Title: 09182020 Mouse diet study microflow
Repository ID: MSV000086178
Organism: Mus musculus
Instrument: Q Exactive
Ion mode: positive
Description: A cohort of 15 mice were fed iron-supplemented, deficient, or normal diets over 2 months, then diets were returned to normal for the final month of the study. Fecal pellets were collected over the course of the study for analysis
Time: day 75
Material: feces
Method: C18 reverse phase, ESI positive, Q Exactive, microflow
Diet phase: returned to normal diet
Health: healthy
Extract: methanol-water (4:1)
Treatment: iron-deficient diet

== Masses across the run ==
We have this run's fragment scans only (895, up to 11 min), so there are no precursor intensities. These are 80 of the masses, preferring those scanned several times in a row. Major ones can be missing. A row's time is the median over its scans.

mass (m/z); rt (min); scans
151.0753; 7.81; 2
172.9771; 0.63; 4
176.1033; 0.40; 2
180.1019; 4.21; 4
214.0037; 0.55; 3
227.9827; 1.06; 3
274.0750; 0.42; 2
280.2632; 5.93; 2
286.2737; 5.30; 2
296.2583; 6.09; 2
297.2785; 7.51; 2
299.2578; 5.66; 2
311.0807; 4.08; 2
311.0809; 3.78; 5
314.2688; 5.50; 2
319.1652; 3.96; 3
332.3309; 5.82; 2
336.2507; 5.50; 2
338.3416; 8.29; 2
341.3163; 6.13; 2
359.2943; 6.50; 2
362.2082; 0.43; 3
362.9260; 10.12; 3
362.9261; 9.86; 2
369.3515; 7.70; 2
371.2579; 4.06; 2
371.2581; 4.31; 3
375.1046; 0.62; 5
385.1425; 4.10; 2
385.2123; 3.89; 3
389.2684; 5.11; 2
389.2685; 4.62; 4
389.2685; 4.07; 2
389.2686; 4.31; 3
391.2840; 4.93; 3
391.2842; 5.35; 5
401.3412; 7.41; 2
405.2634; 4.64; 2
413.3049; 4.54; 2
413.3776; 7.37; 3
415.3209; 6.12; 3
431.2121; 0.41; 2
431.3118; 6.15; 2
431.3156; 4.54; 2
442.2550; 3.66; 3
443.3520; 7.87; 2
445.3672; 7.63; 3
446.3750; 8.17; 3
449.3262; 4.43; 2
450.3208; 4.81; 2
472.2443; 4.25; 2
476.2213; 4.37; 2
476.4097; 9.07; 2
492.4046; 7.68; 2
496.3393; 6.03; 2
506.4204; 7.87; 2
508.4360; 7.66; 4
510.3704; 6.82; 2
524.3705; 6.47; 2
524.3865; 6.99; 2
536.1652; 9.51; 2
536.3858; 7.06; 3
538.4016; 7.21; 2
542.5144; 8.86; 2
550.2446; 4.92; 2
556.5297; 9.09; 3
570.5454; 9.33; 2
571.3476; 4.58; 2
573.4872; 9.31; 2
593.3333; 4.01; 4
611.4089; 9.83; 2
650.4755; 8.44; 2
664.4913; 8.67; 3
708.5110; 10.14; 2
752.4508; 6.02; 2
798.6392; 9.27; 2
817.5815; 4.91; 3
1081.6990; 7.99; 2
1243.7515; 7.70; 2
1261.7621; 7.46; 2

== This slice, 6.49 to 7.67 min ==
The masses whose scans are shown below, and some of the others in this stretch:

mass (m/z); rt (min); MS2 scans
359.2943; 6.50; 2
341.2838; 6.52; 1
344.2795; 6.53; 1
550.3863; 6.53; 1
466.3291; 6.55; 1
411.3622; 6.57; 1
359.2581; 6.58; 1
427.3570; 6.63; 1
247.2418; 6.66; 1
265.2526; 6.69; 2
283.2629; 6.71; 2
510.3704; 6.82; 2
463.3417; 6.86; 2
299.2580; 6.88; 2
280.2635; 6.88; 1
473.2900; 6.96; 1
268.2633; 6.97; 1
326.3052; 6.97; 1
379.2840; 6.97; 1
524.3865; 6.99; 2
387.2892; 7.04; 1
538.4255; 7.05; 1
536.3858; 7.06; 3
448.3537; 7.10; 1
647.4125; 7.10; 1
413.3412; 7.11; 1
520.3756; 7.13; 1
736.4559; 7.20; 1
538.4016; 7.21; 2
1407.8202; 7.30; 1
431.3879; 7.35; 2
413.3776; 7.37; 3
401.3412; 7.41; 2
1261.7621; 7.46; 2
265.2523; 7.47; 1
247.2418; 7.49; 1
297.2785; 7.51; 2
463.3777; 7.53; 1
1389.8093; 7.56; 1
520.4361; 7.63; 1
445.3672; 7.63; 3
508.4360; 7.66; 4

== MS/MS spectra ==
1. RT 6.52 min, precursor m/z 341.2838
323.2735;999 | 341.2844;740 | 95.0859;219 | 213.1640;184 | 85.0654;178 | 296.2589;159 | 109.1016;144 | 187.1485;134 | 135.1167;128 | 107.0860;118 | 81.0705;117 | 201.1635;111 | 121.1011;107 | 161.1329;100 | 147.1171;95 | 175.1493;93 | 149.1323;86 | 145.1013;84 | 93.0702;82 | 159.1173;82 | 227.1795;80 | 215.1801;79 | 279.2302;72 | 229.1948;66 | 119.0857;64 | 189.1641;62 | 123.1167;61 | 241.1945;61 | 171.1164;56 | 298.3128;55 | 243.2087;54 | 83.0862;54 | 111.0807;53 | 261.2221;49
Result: Composition C24H37O+; not identified further. Estimated probability 1.00. Likely class: Steroids and steroid derivatives.
Annotated peaks:
  m/z 81.0705 C6H9+
  m/z 83.0862 C6H11+
  m/z 85.0654 C5H9O+
  m/z 93.0702 C7H9+
  m/z 95.0859 C7H11+
  m/z 107.0860 C8H11+
  m/z 109.1016 C8H13+
  m/z 111.0807 C7H11O+
  m/z 119.0857 C9H11+
  m/z 121.1011 C9H13+
  m/z 123.1167 C9H15+
  m/z 135.1167 C10H15+
  m/z 145.1013 C11H13+
  m/z 147.1171 C11H15+
  m/z 149.1323 C11H17+
  m/z 159.1173 C12H15+
  m/z 161.1329 C12H17+
  m/z 171.1164 C13H15+
  m/z 175.1493 C13H19+
  m/z 187.1485 C14H19+
  m/z 189.1641 C14H21+
  m/z 201.1635 C15H21+
  m/z 213.1640 C16H21+
  m/z 215.1801 C16H23+
  m/z 227.1795 C17H23+
  m/z 229.1948 C17H25+
  m/z 261.2221 C18H29O+
  m/z 323.2735 C24H35+
  m/z 341.2844 C24H37O+ (precursor)

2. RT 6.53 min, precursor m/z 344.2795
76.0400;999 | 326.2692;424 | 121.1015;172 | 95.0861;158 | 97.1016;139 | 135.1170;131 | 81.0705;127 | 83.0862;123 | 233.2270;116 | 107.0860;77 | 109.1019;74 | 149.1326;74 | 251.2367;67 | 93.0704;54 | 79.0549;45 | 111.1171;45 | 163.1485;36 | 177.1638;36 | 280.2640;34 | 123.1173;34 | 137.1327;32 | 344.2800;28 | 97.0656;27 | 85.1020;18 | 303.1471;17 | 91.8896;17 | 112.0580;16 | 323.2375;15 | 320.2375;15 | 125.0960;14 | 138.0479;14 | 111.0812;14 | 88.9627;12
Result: Composition C19H38NO4+; not identified further. Estimated probability 1.00. Likely class: Carboxylic acids and derivatives.
Annotated peaks:
  m/z 76.0400 C2H6NO2+
  m/z 79.0549 C6H7+
  m/z 81.0705 C6H9+
  m/z 83.0862 C6H11+
  m/z 93.0704 C7H9+
  m/z 95.0861 C7H11+
  m/z 97.1016 C7H13+
  m/z 107.0860 C8H11+
  m/z 109.1019 C8H13+
  m/z 111.1171 C8H15+
  m/z 121.1015 C9H13+
  m/z 135.1170 C10H15+
  m/z 149.1326 C11H17+
  m/z 233.2270 C17H29+
  m/z 251.2367 C17H31O+
  m/z 326.2692 C19H36NO3+
  m/z 344.2800 C19H38NO4+ (precursor)

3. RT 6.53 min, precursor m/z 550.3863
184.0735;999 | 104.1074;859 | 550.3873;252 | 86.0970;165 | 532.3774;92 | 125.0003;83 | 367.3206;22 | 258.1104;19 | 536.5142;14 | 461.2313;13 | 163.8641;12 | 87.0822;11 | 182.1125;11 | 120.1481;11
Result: Fragments are those of a lysophosphatidylcholine. Mass fits LPC 20:1, C28H56NO7P, as [M+H]+.
Annotated peaks:
  m/z 86.0970 C5H12N+
  m/z 104.1074 C5H14NO+
  m/z 125.0003 C2H6O4P+
  m/z 184.0735 C5H15NO4P+
  m/z 532.3774 C28H55NO6P+
  m/z 550.3873 C28H57NO7P+ (precursor)

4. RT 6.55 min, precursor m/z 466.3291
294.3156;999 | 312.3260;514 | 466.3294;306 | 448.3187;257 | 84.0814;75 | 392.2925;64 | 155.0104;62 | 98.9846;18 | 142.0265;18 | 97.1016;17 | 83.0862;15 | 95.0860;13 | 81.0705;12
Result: C23H49NO6P+; most likely C23H48NO6P as [M+H]+. No structure assigned. Estimated probability 0.98. Likely class: Glycerophospholipids.
Annotated peaks:
  m/z 84.0814 C5H10N+
  m/z 155.0104 C3H8O5P+
  m/z 294.3156 C20H40N+
  m/z 312.3260 C20H42NO+
  m/z 392.2925 C20H43NO4P+
  m/z 448.3187 C23H47NO5P+
  m/z 466.3294 C23H49NO6P+ (precursor)

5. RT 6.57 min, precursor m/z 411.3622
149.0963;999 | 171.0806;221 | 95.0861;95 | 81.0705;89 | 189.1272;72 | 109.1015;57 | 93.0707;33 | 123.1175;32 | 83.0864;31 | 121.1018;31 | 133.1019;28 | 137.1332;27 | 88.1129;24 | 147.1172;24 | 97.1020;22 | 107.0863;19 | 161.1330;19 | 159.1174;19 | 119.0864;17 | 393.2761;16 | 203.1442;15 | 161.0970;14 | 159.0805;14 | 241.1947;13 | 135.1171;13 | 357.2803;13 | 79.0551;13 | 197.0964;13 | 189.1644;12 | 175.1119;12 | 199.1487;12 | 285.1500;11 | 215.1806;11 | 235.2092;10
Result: Best ion formula, uncertain: C29H47O+. Estimated probability 0.58.
Annotated peaks:
  m/z 81.0705 C6H9+
  m/z 95.0861 C7H11+
  m/z 109.1015 C8H13+
  m/z 149.0963 C10H13O+
  m/z 171.0806 C12H11O+
  m/z 189.1272 C13H17O+

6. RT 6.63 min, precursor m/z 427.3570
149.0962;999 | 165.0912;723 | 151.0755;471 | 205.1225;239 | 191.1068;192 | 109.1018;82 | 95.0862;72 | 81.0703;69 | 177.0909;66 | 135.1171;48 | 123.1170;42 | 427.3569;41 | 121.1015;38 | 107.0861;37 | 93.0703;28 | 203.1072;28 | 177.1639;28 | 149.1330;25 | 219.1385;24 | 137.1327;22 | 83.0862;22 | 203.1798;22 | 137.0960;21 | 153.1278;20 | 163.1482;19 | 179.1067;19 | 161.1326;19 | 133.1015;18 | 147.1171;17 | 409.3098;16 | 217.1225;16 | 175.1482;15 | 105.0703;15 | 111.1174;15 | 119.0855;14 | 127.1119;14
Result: Composition C29H47O2+; not identified further. Estimated probability 0.92. Likely class: Prenol lipids.
Annotated peaks:
  m/z 81.0703 C6H9+
  m/z 95.0862 C7H11+
  m/z 109.1018 C8H13+
  m/z 123.1170 C9H15+
  m/z 135.1171 C10H15+
  m/z 149.0962 C10H13O+
  m/z 151.0755 C9H11O2+
  m/z 165.0912 C10H13O2+
  m/z 177.0909 C11H13O2+
  m/z 191.1068 C12H15O2+
  m/z 205.1225 C13H17O2+
  m/z 427.3569 C29H47O2+ (precursor)

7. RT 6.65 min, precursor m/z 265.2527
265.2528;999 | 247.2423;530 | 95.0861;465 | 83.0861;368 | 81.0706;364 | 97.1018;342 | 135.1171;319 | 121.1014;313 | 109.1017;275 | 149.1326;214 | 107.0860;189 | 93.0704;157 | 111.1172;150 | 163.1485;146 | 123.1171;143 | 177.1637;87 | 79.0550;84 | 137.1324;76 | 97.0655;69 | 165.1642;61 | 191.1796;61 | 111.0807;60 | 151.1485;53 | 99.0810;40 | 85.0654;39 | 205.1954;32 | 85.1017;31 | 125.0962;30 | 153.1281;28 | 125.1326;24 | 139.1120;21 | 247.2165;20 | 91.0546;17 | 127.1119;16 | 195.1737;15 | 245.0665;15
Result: Composition C18H33O+; not identified further. Estimated probability 1.00. Likely class: Fatty Acyls.
Annotated peaks:
  m/z 79.0550 C6H7+
  m/z 81.0706 C6H9+
  m/z 83.0861 C6H11+
  m/z 85.0654 C5H9O+
  m/z 85.1017 C6H13+
  m/z 93.0704 C7H9+
  m/z 95.0861 C7H11+
  m/z 97.0655 C6H9O+
  m/z 97.1018 C7H13+
  m/z 99.0810 C6H11O+
  m/z 107.0860 C8H11+
  m/z 109.1017 C8H13+
  m/z 111.0807 C7H11O+
  m/z 111.1172 C8H15+
  m/z 121.1014 C9H13+
  m/z 123.1171 C9H15+
  m/z 125.0962 C8H13O+
  m/z 125.1326 C9H17+
  m/z 135.1171 C10H15+
  m/z 137.1324 C10H17+
  m/z 149.1326 C11H17+
  m/z 151.1485 C11H19+
  m/z 153.1281 C10H17O+
  m/z 163.1485 C12H19+
  m/z 165.1642 C12H21+
  m/z 177.1637 C13H21+
  m/z 191.1796 C14H23+
  m/z 205.1954 C15H25+
  m/z 247.2423 C18H31+
  m/z 265.2528 C18H33O+ (precursor)

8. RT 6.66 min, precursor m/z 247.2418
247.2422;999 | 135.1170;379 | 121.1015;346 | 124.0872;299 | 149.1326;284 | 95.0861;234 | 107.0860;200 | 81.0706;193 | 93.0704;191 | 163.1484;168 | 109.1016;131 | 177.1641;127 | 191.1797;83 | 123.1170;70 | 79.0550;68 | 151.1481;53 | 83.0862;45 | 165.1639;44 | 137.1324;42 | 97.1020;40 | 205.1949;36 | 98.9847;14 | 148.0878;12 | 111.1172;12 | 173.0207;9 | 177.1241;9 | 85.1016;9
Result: Composition C18H31+; not identified further. Estimated probability 1.00.
Annotated peaks:
  m/z 79.0550 C6H7+
  m/z 81.0706 C6H9+
  m/z 83.0862 C6H11+
  m/z 93.0704 C7H9+
  m/z 95.0861 C7H11+
  m/z 97.1020 C7H13+
  m/z 107.0860 C8H11+
  m/z 109.1016 C8H13+
  m/z 121.1015 C9H13+
  m/z 123.1170 C9H15+
  m/z 135.1170 C10H15+
  m/z 137.1324 C10H17+
  m/z 149.1326 C11H17+
  m/z 151.1481 C11H19+
  m/z 163.1484 C12H19+
  m/z 165.1639 C12H21+
  m/z 177.1641 C13H21+
  m/z 191.1797 C14H23+
  m/z 205.1949 C15H25+
  m/z 247.2422 C18H31+ (precursor)

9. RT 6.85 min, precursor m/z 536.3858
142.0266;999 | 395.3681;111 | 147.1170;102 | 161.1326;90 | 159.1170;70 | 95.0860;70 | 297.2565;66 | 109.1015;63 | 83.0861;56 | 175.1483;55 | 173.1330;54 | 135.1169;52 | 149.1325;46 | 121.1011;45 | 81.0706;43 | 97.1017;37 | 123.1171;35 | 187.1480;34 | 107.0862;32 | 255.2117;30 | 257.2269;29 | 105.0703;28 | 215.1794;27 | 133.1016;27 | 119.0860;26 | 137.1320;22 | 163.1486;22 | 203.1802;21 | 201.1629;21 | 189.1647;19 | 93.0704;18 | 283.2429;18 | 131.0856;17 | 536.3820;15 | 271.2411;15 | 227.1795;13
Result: C31H55NO4P+; most likely C31H54NO4P as [M+H]+. No structure assigned. Estimated probability 0.88.
Candidates for C31H54NO4P [M+H]+, with the chance of each:
  CCC(C=CC(C)C1CCC2C3CC=C4CC(OP(=O)(O)OCCN)CCC4(C)C3CCC12C)C(C)C (in silico) 0.22
  something else 0.78
Annotated peaks:
  m/z 81.0706 C6H9+
  m/z 83.0861 C6H11+
  m/z 95.0860 C7H11+
  m/z 109.1015 C8H13+
  m/z 121.1011 C9H13+
  m/z 135.1169 C10H15+
  m/z 142.0266 C2H9NO4P+
  m/z 147.1170 C11H15+
  m/z 149.1325 C11H17+
  m/z 159.1170 C12H15+
  m/z 161.1326 C12H17+
  m/z 173.1330 C13H17+
  m/z 175.1483 C13H19+
  m/z 395.3681 C29H47+
  m/z 536.3820 C31H55NO4P+ (precursor)

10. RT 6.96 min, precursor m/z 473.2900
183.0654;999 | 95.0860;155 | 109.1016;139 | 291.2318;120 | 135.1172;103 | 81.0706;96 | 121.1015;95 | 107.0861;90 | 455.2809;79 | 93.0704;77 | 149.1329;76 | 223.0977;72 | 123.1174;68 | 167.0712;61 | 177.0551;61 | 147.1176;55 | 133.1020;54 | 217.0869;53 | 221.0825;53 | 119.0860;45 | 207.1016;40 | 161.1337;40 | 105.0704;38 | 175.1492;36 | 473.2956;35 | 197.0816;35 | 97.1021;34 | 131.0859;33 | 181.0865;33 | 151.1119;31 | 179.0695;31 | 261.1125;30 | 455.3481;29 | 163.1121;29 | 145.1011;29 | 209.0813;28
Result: Best ion formula, uncertain: C28H41O6+. Estimated probability 0.54.
Annotated peaks:
  m/z 81.0706 C6H9+
  m/z 93.0704 C7H9+
  m/z 95.0860 C7H11+
  m/z 107.0861 C8H11+
  m/z 109.1016 C8H13+
  m/z 119.0860 C9H11+
  m/z 121.1015 C9H13+
  m/z 123.1174 C9H15+
  m/z 133.1020 C10H13+
  m/z 135.1172 C10H15+
  m/z 147.1176 C11H15+
  m/z 149.1329 C11H17+
  m/z 161.1337 C12H17+
  m/z 167.0712 C9H11O3+
  m/z 177.0551 C10H9O3+
  m/z 183.0654 C9H11O4+
  m/z 207.1016 C12H15O3+
  m/z 217.0869 C13H13O3+
  m/z 223.0977 C12H15O4+
  m/z 291.2318 C19H31O2+
  m/z 455.2809 C28H39O5+
  m/z 473.2956 C28H41O6+ (precursor)

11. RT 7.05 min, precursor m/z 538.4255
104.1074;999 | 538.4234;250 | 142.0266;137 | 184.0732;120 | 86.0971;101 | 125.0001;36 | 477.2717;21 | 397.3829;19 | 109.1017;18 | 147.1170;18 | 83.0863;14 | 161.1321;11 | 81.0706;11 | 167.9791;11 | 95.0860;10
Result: Composition C28H61NO6P+; not identified further. Estimated probability 1.00.
Annotated peaks:
  m/z 86.0971 C5H12N+
  m/z 104.1074 C5H14NO+
  m/z 142.0266 C2H9NO4P+
  m/z 184.0732 C5H15NO4P+
  m/z 538.4234 C28H61NO6P+ (precursor)

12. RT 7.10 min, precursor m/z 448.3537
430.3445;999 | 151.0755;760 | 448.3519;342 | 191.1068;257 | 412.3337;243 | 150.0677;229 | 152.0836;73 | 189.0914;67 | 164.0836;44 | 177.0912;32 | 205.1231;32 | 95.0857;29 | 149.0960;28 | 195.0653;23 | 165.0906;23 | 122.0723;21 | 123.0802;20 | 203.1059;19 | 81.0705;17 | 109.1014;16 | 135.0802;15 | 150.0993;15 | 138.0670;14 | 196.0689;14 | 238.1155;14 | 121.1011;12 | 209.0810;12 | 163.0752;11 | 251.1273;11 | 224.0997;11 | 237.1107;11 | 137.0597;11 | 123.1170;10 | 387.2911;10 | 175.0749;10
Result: C26H46N3O3+ fits the precursor's mass; [M+H]+ of C26H45N3O3. Structure not assigned.
Annotated peaks:
  m/z 150.0677 C9H10O2+•
  m/z 151.0755 C9H11O2+
  m/z 189.0914 C12H13O2+
  m/z 191.1068 C12H15O2+
  m/z 412.3337 C26H42N3O+
  m/z 430.3445 C26H44N3O2+
  m/z 448.3519 C26H46N3O3+ (precursor)

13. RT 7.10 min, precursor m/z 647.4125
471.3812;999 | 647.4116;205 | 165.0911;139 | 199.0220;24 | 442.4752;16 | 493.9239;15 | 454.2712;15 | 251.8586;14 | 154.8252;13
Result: C35H60NaO9+; most likely C35H60O9 as [M+Na]+. No structure assigned. Estimated probability 0.98.
Annotated peaks:
  m/z 165.0911 C10H13O2+
  m/z 471.3812 C29H52NaO3+
  m/z 647.4116 C35H60NaO9+ (precursor)

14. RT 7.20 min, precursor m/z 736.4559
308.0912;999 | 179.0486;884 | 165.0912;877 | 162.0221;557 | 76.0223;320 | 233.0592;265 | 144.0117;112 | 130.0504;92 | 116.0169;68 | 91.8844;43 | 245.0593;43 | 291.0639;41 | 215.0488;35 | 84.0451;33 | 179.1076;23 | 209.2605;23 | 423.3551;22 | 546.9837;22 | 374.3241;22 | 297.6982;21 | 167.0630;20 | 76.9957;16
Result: Composition C39H66N3O8S+; not identified further. Estimated probability 0.96.
Annotated peaks:
  m/z 76.0223 C2H6NS+
  m/z 116.0169 C4H6NOS+
  m/z 130.0504 C5H8NO3+
  m/z 144.0117 C5H6NO2S+
  m/z 162.0221 C5H8NO3S+
  m/z 165.0912 C10H13O2+

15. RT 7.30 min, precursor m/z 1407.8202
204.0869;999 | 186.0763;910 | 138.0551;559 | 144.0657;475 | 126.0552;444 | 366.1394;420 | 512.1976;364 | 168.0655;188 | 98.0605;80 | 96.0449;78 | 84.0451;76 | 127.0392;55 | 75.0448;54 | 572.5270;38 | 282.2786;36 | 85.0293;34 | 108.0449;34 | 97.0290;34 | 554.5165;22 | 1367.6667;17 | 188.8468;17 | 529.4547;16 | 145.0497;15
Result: Composition C66H123N2O29+; not identified further. Estimated probability 0.93. Likely class: Sphingolipids.
Annotated peaks:
  m/z 75.0448 C3H7O2+
  m/z 84.0451 C4H6NO+
  m/z 96.0449 C5H6NO+
  m/z 98.0605 C5H8NO+
  m/z 126.0552 C6H8NO2+
  m/z 127.0392 C6H7O3+
  m/z 138.0551 C7H8NO2+
  m/z 144.0657 C6H10NO3+
  m/z 168.0655 C8H10NO3+
  m/z 186.0763 C8H12NO4+
  m/z 204.0869 C8H14NO5+
  m/z 366.1394 C14H24NO10+
  m/z 512.1976 C20H34NO14+

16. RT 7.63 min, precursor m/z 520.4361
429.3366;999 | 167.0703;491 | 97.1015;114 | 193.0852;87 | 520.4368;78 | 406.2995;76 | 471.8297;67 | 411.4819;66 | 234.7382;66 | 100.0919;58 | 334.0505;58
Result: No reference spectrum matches. Tentative formulas, best first: C32H58NO4+, score 0.17. By mass alone: 97.1015 C7H13+.

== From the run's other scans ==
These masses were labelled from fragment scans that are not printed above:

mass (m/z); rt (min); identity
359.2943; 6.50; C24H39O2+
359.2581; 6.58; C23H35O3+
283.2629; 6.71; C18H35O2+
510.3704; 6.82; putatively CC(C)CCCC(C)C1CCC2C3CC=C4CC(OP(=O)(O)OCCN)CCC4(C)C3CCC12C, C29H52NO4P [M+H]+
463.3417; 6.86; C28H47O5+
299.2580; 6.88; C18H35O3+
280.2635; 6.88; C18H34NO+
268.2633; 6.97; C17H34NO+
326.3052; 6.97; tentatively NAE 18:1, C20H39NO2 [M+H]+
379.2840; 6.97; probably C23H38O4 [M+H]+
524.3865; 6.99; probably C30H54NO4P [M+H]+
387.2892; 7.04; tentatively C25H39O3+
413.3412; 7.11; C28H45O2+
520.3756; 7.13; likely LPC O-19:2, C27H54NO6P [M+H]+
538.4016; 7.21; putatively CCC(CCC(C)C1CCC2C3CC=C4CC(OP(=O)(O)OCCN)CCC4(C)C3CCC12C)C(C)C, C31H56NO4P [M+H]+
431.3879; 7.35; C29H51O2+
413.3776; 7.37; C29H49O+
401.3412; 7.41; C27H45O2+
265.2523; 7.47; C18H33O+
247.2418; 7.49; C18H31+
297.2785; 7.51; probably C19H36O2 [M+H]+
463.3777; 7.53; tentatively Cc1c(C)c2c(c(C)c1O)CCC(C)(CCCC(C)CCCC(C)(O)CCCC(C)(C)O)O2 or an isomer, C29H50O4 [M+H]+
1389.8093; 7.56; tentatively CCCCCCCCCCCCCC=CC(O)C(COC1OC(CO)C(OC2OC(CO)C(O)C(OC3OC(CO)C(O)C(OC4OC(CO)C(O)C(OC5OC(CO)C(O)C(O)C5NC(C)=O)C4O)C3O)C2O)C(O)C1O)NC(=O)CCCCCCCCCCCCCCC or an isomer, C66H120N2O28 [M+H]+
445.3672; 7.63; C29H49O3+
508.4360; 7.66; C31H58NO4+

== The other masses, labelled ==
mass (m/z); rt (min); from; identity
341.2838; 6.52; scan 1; C24H37O+
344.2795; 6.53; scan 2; C19H38NO4+
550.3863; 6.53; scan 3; LPC 20:1, C28H56NO7P [M+H]+
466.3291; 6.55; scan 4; probably C23H48NO6P [M+H]+
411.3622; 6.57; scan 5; tentatively C29H47O+
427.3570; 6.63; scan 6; C29H47O2+
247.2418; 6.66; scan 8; C18H31+
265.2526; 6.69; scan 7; C18H33O+
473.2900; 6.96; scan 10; tentatively C28H41O6+
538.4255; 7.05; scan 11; C28H61NO6P+
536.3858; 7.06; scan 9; probably C31H54NO4P [M+H]+
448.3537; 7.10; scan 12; probably C26H45N3O3 [M+H]+
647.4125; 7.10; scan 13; probably C35H60O9 [M+Na]+
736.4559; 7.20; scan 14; C39H66N3O8S+
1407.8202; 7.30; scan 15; C66H123N2O29+
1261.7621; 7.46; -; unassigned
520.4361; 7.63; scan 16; unassigned